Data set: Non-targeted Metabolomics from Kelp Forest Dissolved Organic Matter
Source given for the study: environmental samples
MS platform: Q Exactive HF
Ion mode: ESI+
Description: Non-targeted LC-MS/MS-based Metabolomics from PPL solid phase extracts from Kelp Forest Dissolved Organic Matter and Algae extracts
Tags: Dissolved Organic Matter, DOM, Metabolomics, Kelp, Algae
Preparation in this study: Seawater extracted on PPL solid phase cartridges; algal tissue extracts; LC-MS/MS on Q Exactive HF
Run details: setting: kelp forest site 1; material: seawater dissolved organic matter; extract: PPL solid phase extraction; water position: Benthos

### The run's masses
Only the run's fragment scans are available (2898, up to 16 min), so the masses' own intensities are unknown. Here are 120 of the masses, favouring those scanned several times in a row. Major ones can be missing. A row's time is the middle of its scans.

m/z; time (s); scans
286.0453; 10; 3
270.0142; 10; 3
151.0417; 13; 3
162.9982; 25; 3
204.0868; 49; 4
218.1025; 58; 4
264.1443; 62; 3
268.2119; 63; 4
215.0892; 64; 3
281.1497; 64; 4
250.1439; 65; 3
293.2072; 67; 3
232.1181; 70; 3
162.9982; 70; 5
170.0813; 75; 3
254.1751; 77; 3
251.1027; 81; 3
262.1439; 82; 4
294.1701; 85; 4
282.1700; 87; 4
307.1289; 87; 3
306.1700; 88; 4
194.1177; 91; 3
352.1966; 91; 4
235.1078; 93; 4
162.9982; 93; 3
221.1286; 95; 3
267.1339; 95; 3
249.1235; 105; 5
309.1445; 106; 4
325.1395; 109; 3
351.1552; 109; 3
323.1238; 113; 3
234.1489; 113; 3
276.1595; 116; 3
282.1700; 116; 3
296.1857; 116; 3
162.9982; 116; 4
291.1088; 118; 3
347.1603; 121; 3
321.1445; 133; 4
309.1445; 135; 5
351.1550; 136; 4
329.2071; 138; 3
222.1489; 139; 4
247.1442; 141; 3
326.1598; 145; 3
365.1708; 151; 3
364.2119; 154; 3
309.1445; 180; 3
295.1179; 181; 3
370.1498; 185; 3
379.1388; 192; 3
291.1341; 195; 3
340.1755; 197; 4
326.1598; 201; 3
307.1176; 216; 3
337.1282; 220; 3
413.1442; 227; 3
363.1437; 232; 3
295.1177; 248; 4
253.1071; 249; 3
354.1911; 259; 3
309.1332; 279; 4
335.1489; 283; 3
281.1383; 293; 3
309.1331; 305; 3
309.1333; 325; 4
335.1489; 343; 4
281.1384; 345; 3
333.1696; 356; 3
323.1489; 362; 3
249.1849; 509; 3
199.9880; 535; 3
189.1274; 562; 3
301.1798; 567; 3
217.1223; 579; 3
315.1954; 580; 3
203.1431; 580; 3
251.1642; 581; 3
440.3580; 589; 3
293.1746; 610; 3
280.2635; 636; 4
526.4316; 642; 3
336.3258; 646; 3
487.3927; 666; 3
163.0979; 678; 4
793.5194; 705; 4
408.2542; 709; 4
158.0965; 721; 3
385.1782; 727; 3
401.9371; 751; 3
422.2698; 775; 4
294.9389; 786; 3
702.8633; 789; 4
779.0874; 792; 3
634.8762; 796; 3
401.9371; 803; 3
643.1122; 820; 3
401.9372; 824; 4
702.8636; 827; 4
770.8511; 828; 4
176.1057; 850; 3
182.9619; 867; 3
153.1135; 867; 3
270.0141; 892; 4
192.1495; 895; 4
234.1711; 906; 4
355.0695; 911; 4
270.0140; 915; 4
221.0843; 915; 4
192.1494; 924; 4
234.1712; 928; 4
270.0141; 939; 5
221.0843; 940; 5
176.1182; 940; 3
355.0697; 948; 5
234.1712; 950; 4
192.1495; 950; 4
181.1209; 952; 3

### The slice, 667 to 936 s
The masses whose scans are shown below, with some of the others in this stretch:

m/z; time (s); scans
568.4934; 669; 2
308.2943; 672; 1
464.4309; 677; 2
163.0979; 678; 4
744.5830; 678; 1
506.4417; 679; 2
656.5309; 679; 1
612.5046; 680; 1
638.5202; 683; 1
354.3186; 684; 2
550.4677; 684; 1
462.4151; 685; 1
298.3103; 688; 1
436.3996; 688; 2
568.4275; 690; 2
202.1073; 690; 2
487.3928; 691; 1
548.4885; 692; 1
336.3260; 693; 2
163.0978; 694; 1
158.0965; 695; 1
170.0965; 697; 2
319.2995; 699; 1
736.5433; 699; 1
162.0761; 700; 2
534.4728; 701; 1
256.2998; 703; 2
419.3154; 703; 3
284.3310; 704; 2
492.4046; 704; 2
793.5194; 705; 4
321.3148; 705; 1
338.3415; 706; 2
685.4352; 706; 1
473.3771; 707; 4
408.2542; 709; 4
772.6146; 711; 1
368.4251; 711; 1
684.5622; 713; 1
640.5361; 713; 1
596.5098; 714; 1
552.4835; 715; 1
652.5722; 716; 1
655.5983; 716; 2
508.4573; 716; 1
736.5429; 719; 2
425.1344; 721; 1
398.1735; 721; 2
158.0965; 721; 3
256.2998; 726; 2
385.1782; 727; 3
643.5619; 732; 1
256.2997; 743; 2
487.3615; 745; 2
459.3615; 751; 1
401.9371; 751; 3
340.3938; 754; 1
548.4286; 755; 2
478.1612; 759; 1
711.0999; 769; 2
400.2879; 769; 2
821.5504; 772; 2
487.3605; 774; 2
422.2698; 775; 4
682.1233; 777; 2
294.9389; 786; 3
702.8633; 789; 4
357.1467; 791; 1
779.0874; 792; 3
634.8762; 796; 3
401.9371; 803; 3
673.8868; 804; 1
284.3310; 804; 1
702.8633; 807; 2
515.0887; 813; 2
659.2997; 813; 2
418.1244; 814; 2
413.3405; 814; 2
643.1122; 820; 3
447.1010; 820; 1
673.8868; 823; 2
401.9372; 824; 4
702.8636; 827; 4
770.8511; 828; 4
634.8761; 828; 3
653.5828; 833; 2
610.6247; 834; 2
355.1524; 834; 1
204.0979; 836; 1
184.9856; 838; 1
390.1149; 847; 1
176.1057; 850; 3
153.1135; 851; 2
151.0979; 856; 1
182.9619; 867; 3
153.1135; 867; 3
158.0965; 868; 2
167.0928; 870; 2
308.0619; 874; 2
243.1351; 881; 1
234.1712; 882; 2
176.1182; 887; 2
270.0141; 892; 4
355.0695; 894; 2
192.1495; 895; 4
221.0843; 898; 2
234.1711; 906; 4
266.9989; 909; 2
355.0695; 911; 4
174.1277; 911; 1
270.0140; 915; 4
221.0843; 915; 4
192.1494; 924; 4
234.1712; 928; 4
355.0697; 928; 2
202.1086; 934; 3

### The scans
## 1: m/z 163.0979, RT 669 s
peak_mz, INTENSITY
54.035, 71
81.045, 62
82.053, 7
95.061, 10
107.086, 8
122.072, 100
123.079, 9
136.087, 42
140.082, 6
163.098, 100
Ion formula C8H11N4+; adduct and structure open. Confidence 1.00.
Peak assignments:
163.098: C8H11N4+ (precursor)
136.087: C7H10N3+
122.072: C6H8N3+
95.061: C5H7N2+
81.045: C4H5N2+
54.035: C3H4N+

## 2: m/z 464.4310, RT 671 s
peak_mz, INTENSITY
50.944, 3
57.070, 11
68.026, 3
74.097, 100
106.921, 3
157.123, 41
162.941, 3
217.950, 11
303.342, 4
Small ions: 157.123 C9H17O2+, 74.097 C4H12N+, 57.070 C4H9+. No confident formula. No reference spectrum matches.

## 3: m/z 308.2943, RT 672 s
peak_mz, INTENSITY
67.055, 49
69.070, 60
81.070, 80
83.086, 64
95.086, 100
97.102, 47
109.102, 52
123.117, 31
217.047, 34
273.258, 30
C20H38NO+; most likely C20H37NO as [M+H]+. No structure assigned. Confidence 0.75.
Peak assignments:
273.258: C20H33+
123.117: C9H15+
109.102: C8H13+
97.102: C7H13+
95.086: C7H11+
83.086: C6H11+
81.070: C6H9+
69.070: C5H9+
67.055: C5H7+

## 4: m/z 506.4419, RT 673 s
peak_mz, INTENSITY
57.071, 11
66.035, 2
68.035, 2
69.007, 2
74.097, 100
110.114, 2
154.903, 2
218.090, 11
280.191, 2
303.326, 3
Small ions: 74.097 C4H12N+. Tentative formulas, best first: C28H60NO6+ 0.38. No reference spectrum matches.

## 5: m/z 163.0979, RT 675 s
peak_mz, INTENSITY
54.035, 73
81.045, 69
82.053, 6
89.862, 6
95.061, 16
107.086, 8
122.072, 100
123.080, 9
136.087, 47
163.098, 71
Ion formula C8H11N4+; adduct and structure open. Confidence 1.00.
Peak assignments:
163.098: C8H11N4+ (precursor)
136.087: C7H10N3+
122.072: C6H8N3+
95.061: C5H7N2+
81.045: C4H5N2+
54.035: C3H4N+

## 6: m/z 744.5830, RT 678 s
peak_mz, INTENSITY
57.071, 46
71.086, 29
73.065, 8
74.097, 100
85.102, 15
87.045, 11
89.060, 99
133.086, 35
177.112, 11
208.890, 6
Ion formula C38H82NO12+; adduct and structure open. Confidence 0.92. Class: Organooxygen compounds.
Peak assignments:
177.112: C8H17O4+
133.086: C6H13O3+
89.060: C4H9O2+
87.045: C4H7O2+
85.102: C6H13+
73.065: C4H9O+
71.086: C5H11+
57.071: C4H9+

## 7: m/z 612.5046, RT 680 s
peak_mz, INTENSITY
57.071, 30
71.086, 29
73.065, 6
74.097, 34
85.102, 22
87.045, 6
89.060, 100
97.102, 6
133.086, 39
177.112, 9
Ion formula C32H70NO9+; adduct and structure open. Confidence 1.00. Class: Organooxygen compounds.
Peak assignments:
97.102: C7H13+
87.045: C4H7O2+
85.102: C6H13+
73.065: C4H9O+
71.086: C5H11+
57.071: C4H9+

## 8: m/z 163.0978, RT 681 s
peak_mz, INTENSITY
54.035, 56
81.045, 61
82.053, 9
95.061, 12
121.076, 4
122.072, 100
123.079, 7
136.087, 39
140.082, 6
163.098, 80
Ion formula C8H11N4+; adduct and structure open. Confidence 1.00.
Peak assignments:
163.098: C8H11N4+ (precursor)
136.087: C7H10N3+
122.072: C6H8N3+
121.076: C7H9N2+
95.061: C5H7N2+
81.045: C4H5N2+
54.035: C3H4N+

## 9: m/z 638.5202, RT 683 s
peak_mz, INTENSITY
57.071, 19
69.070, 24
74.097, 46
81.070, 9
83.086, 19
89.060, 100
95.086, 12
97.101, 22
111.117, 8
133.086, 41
Ion formula C34H72NO9+; adduct and structure open. Confidence 0.94.
Peak assignments:
111.117: C8H15+
97.101: C7H13+
95.086: C7H11+
83.086: C6H11+
81.070: C6H9+
69.070: C5H9+
57.071: C4H9+

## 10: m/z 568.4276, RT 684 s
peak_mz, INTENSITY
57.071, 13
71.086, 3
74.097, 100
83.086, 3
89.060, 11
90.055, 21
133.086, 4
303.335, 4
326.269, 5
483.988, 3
Small ions: 90.055 C3H8NO2+, 89.060 C4H9O2+, 74.097 C4H12N+. No confident formula. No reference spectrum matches.

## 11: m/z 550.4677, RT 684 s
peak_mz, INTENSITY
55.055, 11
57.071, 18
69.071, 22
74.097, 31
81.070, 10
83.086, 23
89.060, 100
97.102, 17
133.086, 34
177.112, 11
Ion formula C30H64NO7+; adduct and structure open. Confidence 0.95. Class: Organooxygen compounds.
Peak assignments:
97.102: C7H13+
83.086: C6H11+
81.070: C6H9+
69.071: C5H9+
57.071: C4H9+
55.055: C4H7+

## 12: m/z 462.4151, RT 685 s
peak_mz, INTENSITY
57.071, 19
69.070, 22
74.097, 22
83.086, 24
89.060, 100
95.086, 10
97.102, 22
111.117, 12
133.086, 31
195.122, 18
Ion formula C26H56NO5+; adduct and structure open. Confidence 0.95. Class: Organooxygen compounds.
Peak assignments:
195.122: C8H19O5+
111.117: C8H15+
97.102: C7H13+
95.086: C7H11+
83.086: C6H11+
69.070: C5H9+
57.071: C4H9+

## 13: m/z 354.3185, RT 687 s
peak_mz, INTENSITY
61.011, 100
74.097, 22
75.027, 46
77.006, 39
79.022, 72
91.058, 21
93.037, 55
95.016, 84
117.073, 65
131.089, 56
Small ions: 74.097 C4H12N+. No confident formula. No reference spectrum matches.

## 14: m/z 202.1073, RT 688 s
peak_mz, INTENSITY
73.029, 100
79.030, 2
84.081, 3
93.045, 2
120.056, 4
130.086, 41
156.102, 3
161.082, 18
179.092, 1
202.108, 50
Ion formula C9H16NO4+; adduct and structure open. Confidence 0.99. Class: Carboxylic acids and derivatives.
Peak assignments:
202.108: C9H16NO4+ (precursor)
161.082: C7H13O4+
130.086: C6H12NO2+
73.029: C3H5O2+

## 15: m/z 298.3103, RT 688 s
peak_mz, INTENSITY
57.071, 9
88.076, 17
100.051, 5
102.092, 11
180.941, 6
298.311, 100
C19H40NO+; most likely C19H39NO as [M+H]+. No structure assigned. Confidence 0.92.
Peak assignments:
298.311: C19H40NO+ (precursor)
102.092: C5H12NO+
88.076: C4H10NO+
57.071: C4H9+

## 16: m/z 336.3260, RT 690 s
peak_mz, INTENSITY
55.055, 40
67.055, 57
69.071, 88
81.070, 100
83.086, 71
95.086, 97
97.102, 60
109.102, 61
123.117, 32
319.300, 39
Tentatively the lipid FA 22:2 amide (C22H41NO, [M+H]+). Confidence 0.61.
Peak assignments:
319.300: C22H39O+
123.117: C9H15+
109.102: C8H13+
97.102: C7H13+
95.086: C7H11+
83.086: C6H11+
81.070: C6H9+
69.071: C5H9+
67.055: C5H7+
55.055: C4H7+

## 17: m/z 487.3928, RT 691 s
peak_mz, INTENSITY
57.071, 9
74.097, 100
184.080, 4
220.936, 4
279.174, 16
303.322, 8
Small ions: 74.097 C4H12N+. Tentative formulas, best first: C27H55N2O3S+ 0.25. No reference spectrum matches.

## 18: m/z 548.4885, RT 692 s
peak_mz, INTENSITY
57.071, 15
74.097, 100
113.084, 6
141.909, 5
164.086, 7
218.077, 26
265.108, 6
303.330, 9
Small ions: 74.097 C4H12N+. Tentative formulas, best first: C31H66NO6+ 0.37. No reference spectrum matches.

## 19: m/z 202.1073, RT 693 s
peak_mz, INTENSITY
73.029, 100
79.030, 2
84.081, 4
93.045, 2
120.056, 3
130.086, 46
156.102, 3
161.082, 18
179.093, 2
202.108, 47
Ion formula C9H16NO4+; adduct and structure open. Confidence 0.99. Class: Carboxylic acids and derivatives.
Peak assignments:
202.108: C9H16NO4+ (precursor)
130.086: C6H12NO2+
73.029: C3H5O2+

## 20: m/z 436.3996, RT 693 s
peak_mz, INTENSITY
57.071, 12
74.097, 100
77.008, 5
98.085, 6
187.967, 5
Ion formula C24H54NO5+; adduct and structure open. Confidence 0.97. Class: Organooxygen compounds. A better scan would help confirm this.
Peak assignments:
57.071: C4H9+

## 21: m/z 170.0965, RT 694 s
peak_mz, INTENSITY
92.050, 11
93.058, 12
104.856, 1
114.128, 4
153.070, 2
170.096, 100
Ion formula C12H12N+; adduct and structure open. Confidence 1.00. Class: Benzene and substituted derivatives.
Peak assignments:
170.096: C12H12N+ (precursor)
153.070: C12H9+
93.058: C6H7N+•
92.050: C6H6N+

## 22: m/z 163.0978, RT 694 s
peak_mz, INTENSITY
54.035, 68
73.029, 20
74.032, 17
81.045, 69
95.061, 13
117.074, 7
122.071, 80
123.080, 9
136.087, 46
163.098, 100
Ion formula C8H11N4+; adduct and structure open. Confidence 1.00.
Peak assignments:
163.098: C8H11N4+ (precursor)
136.087: C7H10N3+
123.080: C6H9N3+•
122.071: C6H8N3+
95.061: C5H7N2+
81.045: C4H5N2+
54.035: C3H4N+

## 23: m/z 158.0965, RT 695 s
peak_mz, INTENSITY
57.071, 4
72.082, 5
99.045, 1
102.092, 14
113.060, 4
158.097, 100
Tentative composition C11H12N+. May be an in-source fragment.

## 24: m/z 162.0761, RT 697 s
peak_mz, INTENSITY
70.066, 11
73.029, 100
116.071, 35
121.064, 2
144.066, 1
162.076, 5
Ion formula C6H12NO4+; adduct and structure open. Confidence 0.99.
Peak assignments:
162.076: C6H12NO4+ (precursor)
116.071: C5H10NO2+
73.029: C3H5O2+
70.066: C4H8N+

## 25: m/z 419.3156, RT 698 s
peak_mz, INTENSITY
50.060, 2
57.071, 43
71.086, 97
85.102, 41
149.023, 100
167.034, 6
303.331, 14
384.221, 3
C26H43O4+; most likely C26H42O4 as [M+H]+. No structure assigned. Confidence 0.98. Class: Benzene and substituted derivatives.
Peak assignments:
167.034: C8H7O4+
149.023: C8H5O3+
85.102: C6H13+
71.086: C5H11+
57.071: C4H9+

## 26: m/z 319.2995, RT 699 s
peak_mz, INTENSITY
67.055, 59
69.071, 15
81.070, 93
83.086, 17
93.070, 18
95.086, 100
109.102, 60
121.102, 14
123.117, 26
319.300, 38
Ion formula C22H39O+; adduct and structure open. Confidence 1.00. Class: Fatty Acyls.
Peak assignments:
319.300: C22H39O+ (precursor)
123.117: C9H15+
121.102: C9H13+
109.102: C8H13+
95.086: C7H11+
93.070: C7H9+
83.086: C6H11+
81.070: C6H9+
69.071: C5H9+
67.055: C5H7+

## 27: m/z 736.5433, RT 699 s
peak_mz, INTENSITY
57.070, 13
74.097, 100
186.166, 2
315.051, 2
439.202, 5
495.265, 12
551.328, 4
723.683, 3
Small ions: 74.097 C4H12N+, 57.070 C4H9+. No confident formula. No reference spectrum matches.

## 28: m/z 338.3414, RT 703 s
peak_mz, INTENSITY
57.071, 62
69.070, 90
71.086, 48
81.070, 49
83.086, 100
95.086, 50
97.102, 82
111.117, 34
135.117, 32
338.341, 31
Ion formula C22H44NO+; adduct and structure open. Confidence 1.00. Class: Fatty Acyls. May be an in-source fragment.
Peak assignments:
338.341: C22H44NO+ (precursor)
135.117: C10H15+
111.117: C8H15+
97.102: C7H13+
95.086: C7H11+
83.086: C6H11+
81.070: C6H9+
71.086: C5H11+
69.070: C5H9+
57.071: C4H9+

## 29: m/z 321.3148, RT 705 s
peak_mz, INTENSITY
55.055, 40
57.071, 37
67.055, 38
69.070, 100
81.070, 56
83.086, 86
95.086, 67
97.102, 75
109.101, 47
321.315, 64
Ion formula C22H41O+; adduct and structure open. Confidence 1.00. Class: Fatty Acyls.
Peak assignments:
321.315: C22H41O+ (precursor)
109.101: C8H13+
97.102: C7H13+
95.086: C7H11+
83.086: C6H11+
81.070: C6H9+
69.070: C5H9+
67.055: C5H7+
57.071: C4H9+
55.055: C4H7+

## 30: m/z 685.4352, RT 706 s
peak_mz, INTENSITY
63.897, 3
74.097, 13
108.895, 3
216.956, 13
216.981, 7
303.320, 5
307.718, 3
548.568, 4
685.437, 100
Tentative composition C42H63NaO4P+. This ion alone may not settle the call.

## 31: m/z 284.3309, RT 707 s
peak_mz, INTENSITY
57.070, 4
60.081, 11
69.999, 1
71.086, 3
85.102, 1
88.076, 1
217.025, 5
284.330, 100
C19H42N+; most likely C19H42N as [M]+. No structure assigned. Confidence 0.97. Class: Organonitrogen compounds.
Peak assignments:
284.330: C19H42N+ (precursor)
85.102: C6H13+
71.086: C5H11+
60.081: C3H10N+
57.070: C4H9+
Chance of each structure for C19H42N [M]+:
cetrimonium, CCCCCCCCCCCCCCCC[N+](C)(C)C 12%
not listed 88%

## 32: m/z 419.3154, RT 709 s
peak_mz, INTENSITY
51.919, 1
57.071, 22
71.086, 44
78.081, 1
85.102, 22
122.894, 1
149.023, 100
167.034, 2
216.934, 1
C26H43O4+; most likely C26H42O4 as [M+H]+. No structure assigned. Confidence 0.99. Class: Benzene and substituted derivatives.
Peak assignments:
149.023: C8H5O3+
85.102: C6H13+
71.086: C5H11+
57.071: C4H9+

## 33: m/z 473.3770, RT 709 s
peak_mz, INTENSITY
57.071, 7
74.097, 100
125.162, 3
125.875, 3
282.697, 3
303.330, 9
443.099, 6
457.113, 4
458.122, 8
Small ions: 74.097 C4H12N+. Tentative formulas, best first: C26H53N2O3S+ 0.16. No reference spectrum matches.

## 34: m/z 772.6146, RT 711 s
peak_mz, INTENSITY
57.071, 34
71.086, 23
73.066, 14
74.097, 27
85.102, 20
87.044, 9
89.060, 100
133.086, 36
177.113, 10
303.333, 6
Ion formula C40H86NO12+; adduct and structure open. Confidence 0.95. Class: Organooxygen compounds.
Peak assignments:
177.113: C8H17O4+
133.086: C6H13O3+
89.060: C4H9O2+
87.044: C4H7O2+
85.102: C6H13+
73.066: C4H9O+
71.086: C5H11+
57.071: C4H9+

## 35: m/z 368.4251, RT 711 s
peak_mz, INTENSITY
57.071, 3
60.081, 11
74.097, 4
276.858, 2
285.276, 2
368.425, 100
Ion formula C25H54N+; adduct and structure open. Confidence 0.96. Class: Organonitrogen compounds.
Peak assignments:
368.425: C25H54N+ (precursor)
74.097: C4H12N+
60.081: C3H10N+
57.071: C4H9+
Chance of each structure for C25H54N [M]+:
docosyl(trimethyl)azanium, CCCCCCCCCCCCCCCCCCCCCC[N+](C)(C)C 16%
not listed 84%

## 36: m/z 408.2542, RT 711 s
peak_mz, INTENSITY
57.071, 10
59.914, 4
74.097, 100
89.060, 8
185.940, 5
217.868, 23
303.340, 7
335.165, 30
Small ions: 89.060 C4H9O2+, 74.097 C4H12N+. Tentative formulas, best first: C26H34NO3+ 0.31. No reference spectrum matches.

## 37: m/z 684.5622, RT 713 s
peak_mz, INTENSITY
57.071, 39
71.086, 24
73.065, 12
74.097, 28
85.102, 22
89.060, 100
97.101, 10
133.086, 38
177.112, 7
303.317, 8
Ion formula C36H78NO10+; adduct and structure open. Confidence 0.99. Class: Organooxygen compounds.
Peak assignments:
97.101: C7H13+
85.102: C6H13+
73.065: C4H9O+
71.086: C5H11+
57.071: C4H9+

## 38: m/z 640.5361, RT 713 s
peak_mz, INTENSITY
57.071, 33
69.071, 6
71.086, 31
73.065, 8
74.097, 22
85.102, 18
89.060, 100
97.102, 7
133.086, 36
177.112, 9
Ion formula C34H74NO9+; adduct and structure open. Confidence 0.98. Class: Organooxygen compounds.
Peak assignments:
97.102: C7H13+
85.102: C6H13+
73.065: C4H9O+
71.086: C5H11+
69.071: C5H9+
57.071: C4H9+

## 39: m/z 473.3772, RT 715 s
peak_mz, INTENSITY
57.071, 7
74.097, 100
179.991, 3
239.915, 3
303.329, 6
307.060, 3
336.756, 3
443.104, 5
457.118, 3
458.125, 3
Small ions: 74.097 C4H12N+. Tentative formulas, best first: C26H53N2O3S+ 0.16. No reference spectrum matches.

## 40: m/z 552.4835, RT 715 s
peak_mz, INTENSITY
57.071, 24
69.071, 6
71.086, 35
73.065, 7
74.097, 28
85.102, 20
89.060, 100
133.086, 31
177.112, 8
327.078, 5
Ion formula C30H66NO7+; adduct and structure open. Confidence 0.99. Class: Organooxygen compounds.
Peak assignments:
85.102: C6H13+
73.065: C4H9O+
71.086: C5H11+
69.071: C5H9+
57.071: C4H9+

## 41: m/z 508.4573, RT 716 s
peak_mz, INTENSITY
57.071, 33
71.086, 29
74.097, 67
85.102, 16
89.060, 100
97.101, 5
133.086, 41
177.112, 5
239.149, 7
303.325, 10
Ion formula C28H62NO6+; adduct and structure open. Confidence 0.97. Class: Organooxygen compounds.
Peak assignments:
239.149: C10H23O6+
97.101: C7H13+
85.102: C6H13+
71.086: C5H11+
57.071: C4H9+

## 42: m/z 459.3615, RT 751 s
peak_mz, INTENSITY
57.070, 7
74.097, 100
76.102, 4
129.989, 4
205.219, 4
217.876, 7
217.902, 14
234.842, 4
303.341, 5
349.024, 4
Small ions: 74.097 C4H12N+, 57.070 C4H9+. Tentative formulas, best first: C25H51N2O3S+ 0.16. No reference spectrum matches.

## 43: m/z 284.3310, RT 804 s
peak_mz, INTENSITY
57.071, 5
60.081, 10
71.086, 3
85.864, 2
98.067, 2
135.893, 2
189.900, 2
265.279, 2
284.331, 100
C19H42N+; most likely C19H42N as [M]+. No structure assigned. Confidence 0.94. Class: Organonitrogen compounds.
Peak assignments:
284.331: C19H42N+ (precursor)
71.086: C5H11+
60.081: C3H10N+
57.071: C4H9+

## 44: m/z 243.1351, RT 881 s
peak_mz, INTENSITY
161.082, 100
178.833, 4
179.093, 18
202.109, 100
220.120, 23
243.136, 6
Ion formula C12H15N6+; adduct and structure open. This ion alone may not settle the call. Confidence 0.97.
Peak assignments:
243.136: C12H15N6+ (precursor)
202.109: C10H12N5+
161.082: C8H9N4+

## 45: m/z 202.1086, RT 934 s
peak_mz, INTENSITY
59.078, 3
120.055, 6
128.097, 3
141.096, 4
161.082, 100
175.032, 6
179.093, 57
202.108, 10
Ion formula C10H12N5+; adduct and structure open. A better scan would help confirm this. Confidence 0.98.
Peak assignments:
202.108: C10H12N5+ (precursor)
161.082: C8H9N4+
120.055: C6H6N3+

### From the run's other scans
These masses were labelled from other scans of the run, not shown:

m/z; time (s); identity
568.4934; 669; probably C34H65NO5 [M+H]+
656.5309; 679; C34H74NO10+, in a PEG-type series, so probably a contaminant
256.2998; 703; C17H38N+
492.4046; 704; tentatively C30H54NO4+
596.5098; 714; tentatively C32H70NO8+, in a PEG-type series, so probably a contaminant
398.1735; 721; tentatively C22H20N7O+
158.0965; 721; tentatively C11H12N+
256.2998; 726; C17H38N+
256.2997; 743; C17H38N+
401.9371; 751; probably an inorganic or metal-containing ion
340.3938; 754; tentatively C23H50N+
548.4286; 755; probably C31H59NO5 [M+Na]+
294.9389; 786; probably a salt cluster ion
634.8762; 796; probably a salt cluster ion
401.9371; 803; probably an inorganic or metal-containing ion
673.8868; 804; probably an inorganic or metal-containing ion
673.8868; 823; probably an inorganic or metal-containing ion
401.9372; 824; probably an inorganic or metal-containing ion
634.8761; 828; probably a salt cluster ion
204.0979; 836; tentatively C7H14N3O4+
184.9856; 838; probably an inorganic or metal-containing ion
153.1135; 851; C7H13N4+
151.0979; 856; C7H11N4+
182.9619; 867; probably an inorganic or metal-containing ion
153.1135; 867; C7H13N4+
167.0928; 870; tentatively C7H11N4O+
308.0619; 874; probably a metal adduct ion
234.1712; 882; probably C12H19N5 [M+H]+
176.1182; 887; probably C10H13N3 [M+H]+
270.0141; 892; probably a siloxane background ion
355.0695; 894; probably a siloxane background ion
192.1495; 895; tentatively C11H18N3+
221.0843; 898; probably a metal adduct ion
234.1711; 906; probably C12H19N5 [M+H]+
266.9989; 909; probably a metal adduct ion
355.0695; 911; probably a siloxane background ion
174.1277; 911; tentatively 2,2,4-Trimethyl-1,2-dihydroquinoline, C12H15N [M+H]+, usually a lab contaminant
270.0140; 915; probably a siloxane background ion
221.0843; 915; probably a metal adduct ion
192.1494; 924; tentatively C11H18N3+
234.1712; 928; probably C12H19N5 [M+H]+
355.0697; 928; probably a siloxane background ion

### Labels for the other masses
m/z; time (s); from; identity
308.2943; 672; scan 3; probably C20H37NO [M+H]+
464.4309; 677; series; likely a PEG-type polymer or detergent, one of a series 44.026 Da apart in neutral mass
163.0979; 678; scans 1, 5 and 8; C8H11N4+
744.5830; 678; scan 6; C38H82NO12+, in a PEG-type series, so probably a contaminant
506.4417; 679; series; likely a PEG-type polymer or detergent, one of a series 44.026 Da apart in neutral mass
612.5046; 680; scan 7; C32H70NO9+, in a PEG-type series, so probably a contaminant
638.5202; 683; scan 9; C34H72NO9+, in a PEG-type series, so probably a contaminant
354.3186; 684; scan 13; not assigned
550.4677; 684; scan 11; C30H64NO7+, in a PEG-type series, so probably a contaminant
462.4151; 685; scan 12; C26H56NO5+, in a PEG-type series, so probably a contaminant
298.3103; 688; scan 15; probably C19H39NO [M+H]+
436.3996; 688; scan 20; probably C24H54NO5+, in a PEG-type series, so probably a contaminant
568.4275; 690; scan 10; not assigned
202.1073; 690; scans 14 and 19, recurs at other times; C9H16NO4+ (perhaps background, or a peak's tail)
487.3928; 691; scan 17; not assigned
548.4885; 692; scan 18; not assigned
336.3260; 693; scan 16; tentatively FA 22:2 amide, C22H41NO [M+H]+, usually a lab contaminant
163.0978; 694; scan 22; C8H11N4+
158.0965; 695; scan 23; tentatively C11H12N+
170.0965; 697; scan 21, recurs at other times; C12H12N+ (perhaps background, or a peak's tail)
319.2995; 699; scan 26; C22H39O+
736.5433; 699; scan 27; not assigned
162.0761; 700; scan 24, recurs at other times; C6H12NO4+ (perhaps background, or a peak's tail)
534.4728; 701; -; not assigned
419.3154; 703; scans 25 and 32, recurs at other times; probably C26H42O4 [M+H]+ (perhaps background, or a peak's tail)
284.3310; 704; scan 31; probably C19H42N [M]+
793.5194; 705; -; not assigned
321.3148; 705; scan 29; C22H41O+
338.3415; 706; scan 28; C22H44NO+
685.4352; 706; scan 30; tentatively C42H63NaO4P+
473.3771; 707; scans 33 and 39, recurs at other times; not assigned (perhaps background, or a peak's tail)
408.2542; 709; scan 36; not assigned
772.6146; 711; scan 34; C40H86NO12+
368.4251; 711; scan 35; C25H54N+
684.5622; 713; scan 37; C36H78NO10+, in a PEG-type series, so probably a contaminant
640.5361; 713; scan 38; C34H74NO9+, in a PEG-type series, so probably a contaminant
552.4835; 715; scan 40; C30H66NO7+, in a PEG-type series, so probably a contaminant
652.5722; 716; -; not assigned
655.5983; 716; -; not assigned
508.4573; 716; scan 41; C28H62NO6+, in a PEG-type series, so probably a contaminant
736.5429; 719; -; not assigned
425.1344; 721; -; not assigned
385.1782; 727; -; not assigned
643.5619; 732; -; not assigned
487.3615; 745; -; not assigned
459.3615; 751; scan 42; not assigned
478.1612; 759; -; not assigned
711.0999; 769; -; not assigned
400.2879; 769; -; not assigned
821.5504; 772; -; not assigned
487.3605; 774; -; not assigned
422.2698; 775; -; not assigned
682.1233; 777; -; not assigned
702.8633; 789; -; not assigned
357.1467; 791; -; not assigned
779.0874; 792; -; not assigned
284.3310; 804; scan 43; probably C19H42N [M]+
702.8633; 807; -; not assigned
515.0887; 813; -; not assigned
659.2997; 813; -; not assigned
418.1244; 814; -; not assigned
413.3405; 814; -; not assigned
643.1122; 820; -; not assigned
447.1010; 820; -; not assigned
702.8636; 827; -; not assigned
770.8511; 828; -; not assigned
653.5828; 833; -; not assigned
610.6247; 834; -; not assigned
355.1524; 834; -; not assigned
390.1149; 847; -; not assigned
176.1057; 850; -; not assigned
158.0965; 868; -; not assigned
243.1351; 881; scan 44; probably C12H15N6+
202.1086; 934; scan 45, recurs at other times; probably C10H12N5+ (perhaps background, or a peak's tail)